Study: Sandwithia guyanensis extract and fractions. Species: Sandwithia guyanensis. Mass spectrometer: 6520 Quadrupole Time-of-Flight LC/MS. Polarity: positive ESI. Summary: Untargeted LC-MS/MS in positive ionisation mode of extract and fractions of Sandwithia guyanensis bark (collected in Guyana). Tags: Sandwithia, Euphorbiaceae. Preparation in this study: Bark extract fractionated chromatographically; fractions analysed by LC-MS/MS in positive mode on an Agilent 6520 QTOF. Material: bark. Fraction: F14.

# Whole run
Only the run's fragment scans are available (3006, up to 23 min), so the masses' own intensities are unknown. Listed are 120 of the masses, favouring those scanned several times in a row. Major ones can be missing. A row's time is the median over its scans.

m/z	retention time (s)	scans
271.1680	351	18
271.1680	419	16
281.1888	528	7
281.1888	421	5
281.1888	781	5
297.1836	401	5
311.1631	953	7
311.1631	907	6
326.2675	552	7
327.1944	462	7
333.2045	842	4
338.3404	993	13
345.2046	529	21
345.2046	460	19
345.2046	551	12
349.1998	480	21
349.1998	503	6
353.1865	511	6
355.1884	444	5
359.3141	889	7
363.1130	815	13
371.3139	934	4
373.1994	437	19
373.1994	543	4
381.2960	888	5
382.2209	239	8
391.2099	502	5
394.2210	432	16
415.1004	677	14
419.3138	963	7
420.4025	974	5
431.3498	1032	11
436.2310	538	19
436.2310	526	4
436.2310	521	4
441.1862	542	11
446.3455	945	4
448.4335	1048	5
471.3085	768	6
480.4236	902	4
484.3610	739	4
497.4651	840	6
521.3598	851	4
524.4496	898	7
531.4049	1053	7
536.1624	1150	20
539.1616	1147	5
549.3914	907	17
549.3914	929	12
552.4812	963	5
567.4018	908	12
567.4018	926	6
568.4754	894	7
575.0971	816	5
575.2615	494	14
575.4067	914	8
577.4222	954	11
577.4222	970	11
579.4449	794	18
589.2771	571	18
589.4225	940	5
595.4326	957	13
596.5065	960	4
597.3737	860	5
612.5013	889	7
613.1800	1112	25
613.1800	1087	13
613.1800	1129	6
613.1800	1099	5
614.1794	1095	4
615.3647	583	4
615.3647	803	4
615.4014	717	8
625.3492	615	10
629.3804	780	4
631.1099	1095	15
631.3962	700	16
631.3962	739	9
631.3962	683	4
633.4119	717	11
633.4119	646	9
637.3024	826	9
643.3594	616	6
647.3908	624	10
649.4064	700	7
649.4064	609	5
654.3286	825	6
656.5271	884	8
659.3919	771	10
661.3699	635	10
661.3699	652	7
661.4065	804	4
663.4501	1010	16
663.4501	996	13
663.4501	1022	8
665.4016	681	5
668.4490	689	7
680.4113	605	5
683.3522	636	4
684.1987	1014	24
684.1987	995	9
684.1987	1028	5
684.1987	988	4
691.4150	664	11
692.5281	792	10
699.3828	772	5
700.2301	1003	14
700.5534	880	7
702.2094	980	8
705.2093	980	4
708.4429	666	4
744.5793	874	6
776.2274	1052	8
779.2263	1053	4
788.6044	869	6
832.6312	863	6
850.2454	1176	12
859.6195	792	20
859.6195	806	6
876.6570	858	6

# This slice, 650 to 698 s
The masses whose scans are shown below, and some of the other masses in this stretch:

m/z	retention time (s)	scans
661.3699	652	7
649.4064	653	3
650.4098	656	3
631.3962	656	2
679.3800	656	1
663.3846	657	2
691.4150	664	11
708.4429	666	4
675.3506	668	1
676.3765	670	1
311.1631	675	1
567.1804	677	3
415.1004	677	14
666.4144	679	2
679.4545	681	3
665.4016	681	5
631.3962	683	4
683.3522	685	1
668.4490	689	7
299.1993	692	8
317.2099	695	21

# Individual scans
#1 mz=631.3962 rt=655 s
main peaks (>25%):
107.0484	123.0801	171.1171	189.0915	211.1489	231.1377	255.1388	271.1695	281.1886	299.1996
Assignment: Best ion formula, uncertain: C40H55O6+.
Assigned peaks:
  299.1996 C20H27O2+
  271.1695 C18H23O2+
  255.1388 C17H19O2+
  231.1377 C15H19O2+
  211.1489 C16H19+
  189.0915 C12H13O2+
  171.1171 C13H15+
  123.0801 C8H11O+
  107.0484 C7H7O+

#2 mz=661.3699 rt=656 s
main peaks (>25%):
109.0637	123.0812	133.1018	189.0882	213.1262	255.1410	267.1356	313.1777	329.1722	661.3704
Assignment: Best ion formula, uncertain: C40H53O8+. A better scan would help confirm this.

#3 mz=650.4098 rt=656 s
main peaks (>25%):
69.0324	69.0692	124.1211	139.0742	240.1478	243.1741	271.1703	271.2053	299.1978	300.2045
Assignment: Small ions: 69.0692 C5H9+. Formula: undetermined. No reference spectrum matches.

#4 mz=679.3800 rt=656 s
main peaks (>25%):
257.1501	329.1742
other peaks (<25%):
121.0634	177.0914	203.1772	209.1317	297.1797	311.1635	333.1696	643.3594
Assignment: Best ion formula, uncertain: C40H55O9+. This ion alone may not settle the call.
Assigned peaks:
  333.1696 C19H25O5+
  329.1742 C20H25O4+
  311.1635 C20H23O3+
  209.1317 C16H17+
  177.0914 C11H13O2+

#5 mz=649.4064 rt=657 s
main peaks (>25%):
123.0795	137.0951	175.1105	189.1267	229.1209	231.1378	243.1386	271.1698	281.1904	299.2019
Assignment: Candidate ion formulas, none certain: C34H58N4O6P+, score 0.08. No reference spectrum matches.

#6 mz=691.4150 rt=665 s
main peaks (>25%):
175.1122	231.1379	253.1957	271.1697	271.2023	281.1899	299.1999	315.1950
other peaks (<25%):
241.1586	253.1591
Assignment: Candidate ion formulas, none certain: C40H60NaO8+, score 0.12. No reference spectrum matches.

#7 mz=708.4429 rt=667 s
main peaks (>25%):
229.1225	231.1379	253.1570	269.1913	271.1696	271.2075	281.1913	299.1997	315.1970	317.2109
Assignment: Formula: undetermined. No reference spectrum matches.

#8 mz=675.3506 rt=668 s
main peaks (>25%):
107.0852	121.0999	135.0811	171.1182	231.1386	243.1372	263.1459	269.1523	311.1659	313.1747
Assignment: Formula only (level 4): C34H43FN10O4, [M+H]+.
Assigned peaks:
  263.1459 C8H19N6O4+
  171.1182 C10H16FO+
  107.0852 C8H11+

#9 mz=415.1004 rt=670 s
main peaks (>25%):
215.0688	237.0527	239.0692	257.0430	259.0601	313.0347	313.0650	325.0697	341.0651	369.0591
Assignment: [M+H]+ of C21H18O9; a weak lead is CCOC1OC(=O)c2c(O)c(C)c3c(c21)Oc1c(C=O)c(OC)cc(C)c1C(=O)O3 or something close to it.
Assigned peaks:
  369.0591 C19H13O8+ loss of C2H6O
  341.0651 C18H13O7+ loss of C3H6O2
  325.0697 C18H13O6+ loss of C3H6O3
  313.0347 C16H9O7+
  259.0601 C14H11O5+
Structure candidates for C21H18O9 [M+H]+, most likely first:
  CCOC1OC(=O)c2c(O)c(C)c3c(c21)Oc1c(C=O)c(OC)cc(C)c1C(=O)O3, p=0.27
  CCOc1c(C)c2c(c3c1C(=O)OC3O)Oc1c(C=O)c(OC)cc(C)c1C(=O)O2, p=0.07
  not listed, p=0.66

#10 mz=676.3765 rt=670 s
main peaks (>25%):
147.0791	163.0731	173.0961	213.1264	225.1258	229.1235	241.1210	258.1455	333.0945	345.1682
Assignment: Formula: undetermined. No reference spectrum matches.

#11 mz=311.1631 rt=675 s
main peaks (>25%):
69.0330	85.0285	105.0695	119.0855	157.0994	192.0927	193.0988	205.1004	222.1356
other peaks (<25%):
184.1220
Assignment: Composition C20H23O3+; not identified further. Some main peaks are unassigned, so the spectrum may be mixed.

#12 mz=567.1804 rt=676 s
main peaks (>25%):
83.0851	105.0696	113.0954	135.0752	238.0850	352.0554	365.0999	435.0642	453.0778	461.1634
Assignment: Small ions: 105.0696 C8H9+, 83.0851 C6H11+. Formula: undetermined. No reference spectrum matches.

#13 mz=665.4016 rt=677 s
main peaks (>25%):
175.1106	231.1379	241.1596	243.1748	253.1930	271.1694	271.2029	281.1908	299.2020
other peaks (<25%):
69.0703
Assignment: Best ion formula, uncertain: C40H57O8+.
Assigned peaks:
  299.2020 C20H27O2+
  281.1908 C20H25O+
  271.1694 C18H23O2+
  243.1748 C17H23O+
  241.1596 C17H21O+
  231.1379 C15H19O2+
  69.0703 C5H9+

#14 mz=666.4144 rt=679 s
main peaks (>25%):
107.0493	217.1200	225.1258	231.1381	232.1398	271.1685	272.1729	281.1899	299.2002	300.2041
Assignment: Small ions: 107.0493 C7H7O+. Formula: undetermined. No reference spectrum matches.

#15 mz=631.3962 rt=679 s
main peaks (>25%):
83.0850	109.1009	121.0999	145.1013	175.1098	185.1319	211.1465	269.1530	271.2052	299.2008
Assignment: Small ions: 145.1013 C11H13+, 109.1009 C8H13+, 83.0850 C6H11+. Formula: undetermined. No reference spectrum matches.

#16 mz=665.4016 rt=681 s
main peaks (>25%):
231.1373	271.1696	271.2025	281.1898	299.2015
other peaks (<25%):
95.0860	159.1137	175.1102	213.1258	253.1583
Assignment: Best ion formula, uncertain: C40H57O8+.
Assigned peaks:
  299.2015 C20H27O2+
  281.1898 C20H25O+
  271.1696 C18H23O2+
  253.1583 C18H21O+
  231.1373 C15H19O2+
  95.0860 C7H11+

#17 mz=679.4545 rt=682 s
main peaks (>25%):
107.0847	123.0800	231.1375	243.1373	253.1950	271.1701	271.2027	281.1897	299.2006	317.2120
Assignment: Formula: undetermined. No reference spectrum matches.

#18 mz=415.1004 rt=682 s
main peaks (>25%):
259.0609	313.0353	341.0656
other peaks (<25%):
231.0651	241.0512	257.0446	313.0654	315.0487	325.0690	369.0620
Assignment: [M+H]+ of C21H18O9; a weak lead is CCOC1OC(=O)c2c(O)c(C)c3c(c21)Oc1c(C=O)c(OC)cc(C)c1C(=O)O3 or something close to it.
Assigned peaks:
  369.0620 C19H13O8+ loss of C2H6O
  341.0656 C18H13O7+ loss of C3H6O2
  315.0487 C16H11O7+
  313.0353 C16H9O7+
  259.0609 C14H11O5+
  257.0446 C14H9O5+
  231.0651 C13H11O4+
Structure candidates for C21H18O9 [M+H]+, most likely first:
  CCOC1OC(=O)c2c(O)c(C)c3c(c21)Oc1c(C=O)c(OC)cc(C)c1C(=O)O3, p=0.27
  CCOc1c(C)c2c(c3c1C(=O)OC3O)Oc1c(C=O)c(OC)cc(C)c1C(=O)O2, p=0.07
  not listed, p=0.66

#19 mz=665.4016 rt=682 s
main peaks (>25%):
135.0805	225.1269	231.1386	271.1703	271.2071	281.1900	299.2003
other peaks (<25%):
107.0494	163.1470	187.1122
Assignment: Best ion formula, uncertain: C40H57O8+.
Assigned peaks:
  299.2003 C20H27O2+
  281.1900 C20H25O+
  271.1703 C18H23O2+
  231.1386 C15H19O2+
  225.1269 C16H17O+
  187.1122 C13H15O+
  135.0805 C9H11O+
  107.0494 C7H7O+

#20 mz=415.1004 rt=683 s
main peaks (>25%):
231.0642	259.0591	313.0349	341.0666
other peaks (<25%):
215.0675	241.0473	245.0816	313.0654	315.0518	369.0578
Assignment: [M+H]+ of C21H18O9; a weak lead is CCOC1OC(=O)c2c(O)c(C)c3c(c21)Oc1c(C=O)c(OC)cc(C)c1C(=O)O3 or something close to it.
Assigned peaks:
  341.0666 C18H13O7+ loss of C3H6O2
  313.0349 C16H9O7+
  259.0591 C14H11O5+
  245.0816 C14H13O4+
Structure candidates for C21H18O9 [M+H]+, most likely first:
  CCOC1OC(=O)c2c(O)c(C)c3c(c21)Oc1c(C=O)c(OC)cc(C)c1C(=O)O3, p=0.27
  CCOc1c(C)c2c(c3c1C(=O)OC3O)Oc1c(C=O)c(OC)cc(C)c1C(=O)O2, p=0.07
  not listed, p=0.66

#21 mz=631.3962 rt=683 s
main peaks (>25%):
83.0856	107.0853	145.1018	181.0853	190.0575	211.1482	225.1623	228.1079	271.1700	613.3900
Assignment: Neutral losses: H2O to 613.3900. Small ions: 145.1018 C11H13+, 107.0853 C8H11+, 83.0856 C6H11+. Formula: undetermined. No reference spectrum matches.

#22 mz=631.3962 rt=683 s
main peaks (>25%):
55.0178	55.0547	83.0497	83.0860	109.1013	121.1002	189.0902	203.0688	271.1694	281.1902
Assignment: Small ions: 109.1013 C8H13+, 83.0860 C6H11+, 83.0497 C5H7O+, 55.0547 C4H7+, 55.0178 C3H3O+. Formula: undetermined. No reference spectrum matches.

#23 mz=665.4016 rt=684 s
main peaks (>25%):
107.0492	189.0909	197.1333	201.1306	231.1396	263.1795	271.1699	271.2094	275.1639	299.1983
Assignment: Best ion formula, uncertain: C40H57O8+. A better scan would help confirm this.
Assigned peaks:
  275.1639 C17H23O3+
  271.1699 C18H23O2+
  263.1795 C20H23+
  197.1333 C15H17+
  189.0909 C12H13O2+
  107.0492 C7H7O+

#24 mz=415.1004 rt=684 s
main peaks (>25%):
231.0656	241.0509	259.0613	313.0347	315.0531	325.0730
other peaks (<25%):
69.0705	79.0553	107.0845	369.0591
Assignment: [M+H]+ of C21H18O9; a weak lead is CCOC1OC(=O)c2c(O)c(C)c3c(c21)Oc1c(C=O)c(OC)cc(C)c1C(=O)O3 or something close to it.
Assigned peaks:
  369.0591 C19H13O8+ loss of C2H6O
  313.0347 C16H9O7+
  259.0613 C14H11O5+
  231.0656 C13H11O4+
  69.0705 C5H9+
Structure candidates for C21H18O9 [M+H]+, most likely first:
  CCOC1OC(=O)c2c(O)c(C)c3c(c21)Oc1c(C=O)c(OC)cc(C)c1C(=O)O3, p=0.26
  CCOc1c(C)c2c(c3c1C(=O)OC3O)Oc1c(C=O)c(OC)cc(C)c1C(=O)O2, p=0.07
  not listed, p=0.67

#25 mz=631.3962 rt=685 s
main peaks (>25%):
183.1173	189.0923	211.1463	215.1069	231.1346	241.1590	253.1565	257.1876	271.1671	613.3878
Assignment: Best ion formula, uncertain: C40H55O6+. A better scan would help confirm this.

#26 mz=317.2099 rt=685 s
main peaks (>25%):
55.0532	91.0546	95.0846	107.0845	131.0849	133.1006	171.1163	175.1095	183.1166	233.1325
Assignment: C20H29O3+; most likely C20H28O3 as [M+H]+. No structure assigned.

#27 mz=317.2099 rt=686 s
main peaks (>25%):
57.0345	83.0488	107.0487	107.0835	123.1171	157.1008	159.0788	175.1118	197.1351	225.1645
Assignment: C20H29O3+; most likely C20H28O3 as [M+H]+. No structure assigned.
Assigned peaks:
  225.1645 C17H21+ loss of C3H8O3
  175.1118 C12H15O+
  157.1008 C12H13+
  123.1171 C9H15+
  107.0487 C7H7O+
  83.0488 C5H7O+
  57.0345 C3H5O+
Structure candidates for C20H28O3 [M+H]+, most likely first:
  Gestronol, CC(=O)C1(O)CCC2C3CCC4=CC(=O)CCC4C3CCC21C, p=0.31
  5,6-epoxyretinoate, CC(C=CC12OC1(C)CCCC2(C)C)=CC=CC(C)=CC(=O)O, p=0.09
  Sarcodonin A, CC(CO)C1=C2C3=CC=C(C=O)CC(O)C3(C)CCC2(C)CC1, p=0.08
  not listed, p=0.52

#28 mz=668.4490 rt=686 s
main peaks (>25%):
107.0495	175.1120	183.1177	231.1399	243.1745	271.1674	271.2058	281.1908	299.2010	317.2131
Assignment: Best ion formula, uncertain: C40H62NO7+.
Assigned peaks:
  317.2131 C23H27N+•
  299.2010 C20H27O2+
  281.1908 C20H25O+
  271.2058 C19H27O+
  243.1745 C17H23O+
  183.1177 C14H15+
  175.1120 C12H15O+
  107.0495 C7H7O+

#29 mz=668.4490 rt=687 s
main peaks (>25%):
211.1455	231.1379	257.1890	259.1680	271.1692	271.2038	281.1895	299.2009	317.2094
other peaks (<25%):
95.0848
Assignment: Formula: undetermined. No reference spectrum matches.

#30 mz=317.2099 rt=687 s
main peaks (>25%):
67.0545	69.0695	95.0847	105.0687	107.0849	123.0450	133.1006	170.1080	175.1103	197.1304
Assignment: Composition C20H29O3+; not identified further.

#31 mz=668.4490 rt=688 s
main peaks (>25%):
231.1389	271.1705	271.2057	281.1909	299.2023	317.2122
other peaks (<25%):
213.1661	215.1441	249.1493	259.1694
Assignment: Formula: undetermined. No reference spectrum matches.

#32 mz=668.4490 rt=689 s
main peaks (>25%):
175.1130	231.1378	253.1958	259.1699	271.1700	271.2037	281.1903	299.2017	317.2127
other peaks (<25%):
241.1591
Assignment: Formula: undetermined. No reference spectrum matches.

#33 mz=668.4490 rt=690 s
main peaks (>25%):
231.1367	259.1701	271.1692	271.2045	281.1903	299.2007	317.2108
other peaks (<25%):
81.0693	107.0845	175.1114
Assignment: Best ion formula, uncertain: C40H62NO7+.
Assigned peaks:
  317.2108 C20H29O3+
  299.2007 C20H27O2+
  281.1903 C20H25O+
  271.2045 C19H27O+
  271.1692 C18H23O2+
  259.1701 C17H23O2+
  175.1114 C12H15O+
  81.0693 C6H9+

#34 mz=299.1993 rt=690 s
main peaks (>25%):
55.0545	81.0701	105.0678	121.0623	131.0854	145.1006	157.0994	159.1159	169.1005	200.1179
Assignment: Composition C20H27O2+; not identified further.

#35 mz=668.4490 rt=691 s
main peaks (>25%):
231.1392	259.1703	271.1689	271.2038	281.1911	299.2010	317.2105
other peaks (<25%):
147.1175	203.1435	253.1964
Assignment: Best ion formula, uncertain: C40H62NO7+.
Assigned peaks:
  317.2105 C20H29O3+
  299.2010 C20H27O2+
  281.1911 C20H25O+
  271.1689 C18H23O2+
  259.1703 C17H23O2+
  253.1964 C19H25+
  203.1435 C14H19O+
  147.1175 C11H15+

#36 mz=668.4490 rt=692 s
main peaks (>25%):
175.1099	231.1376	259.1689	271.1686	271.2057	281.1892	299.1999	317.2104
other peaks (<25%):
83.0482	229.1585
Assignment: Formula: undetermined. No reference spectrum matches.

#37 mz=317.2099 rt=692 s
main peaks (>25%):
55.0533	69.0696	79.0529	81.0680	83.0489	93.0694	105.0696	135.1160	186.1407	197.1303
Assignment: Composition C20H29O3+; not identified further.

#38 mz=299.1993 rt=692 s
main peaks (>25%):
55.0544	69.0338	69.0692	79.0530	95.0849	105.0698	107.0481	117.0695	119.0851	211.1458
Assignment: Composition C20H27O2+; not identified further.

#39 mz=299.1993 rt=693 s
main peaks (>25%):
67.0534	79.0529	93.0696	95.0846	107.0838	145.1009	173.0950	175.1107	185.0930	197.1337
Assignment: Composition C20H27O2+; not identified further.

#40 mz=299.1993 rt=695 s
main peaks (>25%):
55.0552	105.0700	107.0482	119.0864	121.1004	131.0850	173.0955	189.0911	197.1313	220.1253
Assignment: Best ion formula, uncertain: C20H27O2+.
Assigned peaks:
  220.1253 C17H16+•
  189.0911 C12H13O2+
  173.0955 C12H13O+
  131.0850 C10H11+
  121.1004 C9H13+
  119.0864 C9H11+
  105.0700 C8H9+
  55.0552 C4H7+
Structure candidates, most likely first:
  Norethynodrel, C#CC1(O)CCC2C3CCC4=C(CCC(=O)C4)C3CCC21C as [M+H]+, p=0.24
  15-deoxy-PGJ2, CCCCCC=CC=C1C(=O)C=CC1CC=CCCCC(=O)O as [M+H-H2O]+, p=0.05
  not listed, p=0.71

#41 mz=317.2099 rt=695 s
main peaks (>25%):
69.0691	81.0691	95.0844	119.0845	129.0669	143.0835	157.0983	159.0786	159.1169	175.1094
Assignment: Composition C20H29O3+; not identified further. Some main peaks are unassigned, so the spectrum may be mixed.

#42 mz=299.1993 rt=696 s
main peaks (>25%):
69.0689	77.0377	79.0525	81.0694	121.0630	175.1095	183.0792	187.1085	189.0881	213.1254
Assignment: Best ion formula, uncertain: C20H27O2+. Some main peaks are unassigned, so the spectrum may be mixed.

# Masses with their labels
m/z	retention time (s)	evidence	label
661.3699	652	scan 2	tentatively C40H53O8+
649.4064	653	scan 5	unknown
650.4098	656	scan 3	unknown
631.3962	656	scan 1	tentatively C40H55O6+
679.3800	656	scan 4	tentatively C40H55O9+
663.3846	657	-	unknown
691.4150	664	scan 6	unknown
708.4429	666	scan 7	unknown
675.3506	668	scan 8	probably C34H43FN10O4 [M+H]+
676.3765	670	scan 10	unknown
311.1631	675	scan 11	probably C20H23O3+ (the spectrum may be mixed)
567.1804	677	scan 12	unknown
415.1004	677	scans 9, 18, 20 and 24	tentatively CCOC1OC(=O)c2c(O)c(C)c3c(c21)Oc1c(C=O)c(OC)cc(C)c1C(=O)O3 or an isomer, C21H18O9 [M+H]+
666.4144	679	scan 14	unknown
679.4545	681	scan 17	unknown
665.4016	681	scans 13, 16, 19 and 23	tentatively C40H57O8+
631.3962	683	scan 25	tentatively C40H55O6+
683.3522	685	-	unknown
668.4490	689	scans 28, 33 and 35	tentatively C40H62NO7+
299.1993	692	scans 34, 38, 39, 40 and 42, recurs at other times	probably C20H27O2+ (perhaps background, or a peak's tail)
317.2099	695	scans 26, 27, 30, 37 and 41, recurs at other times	probably C20H28O3 [M+H]+ (perhaps background, or a peak's tail)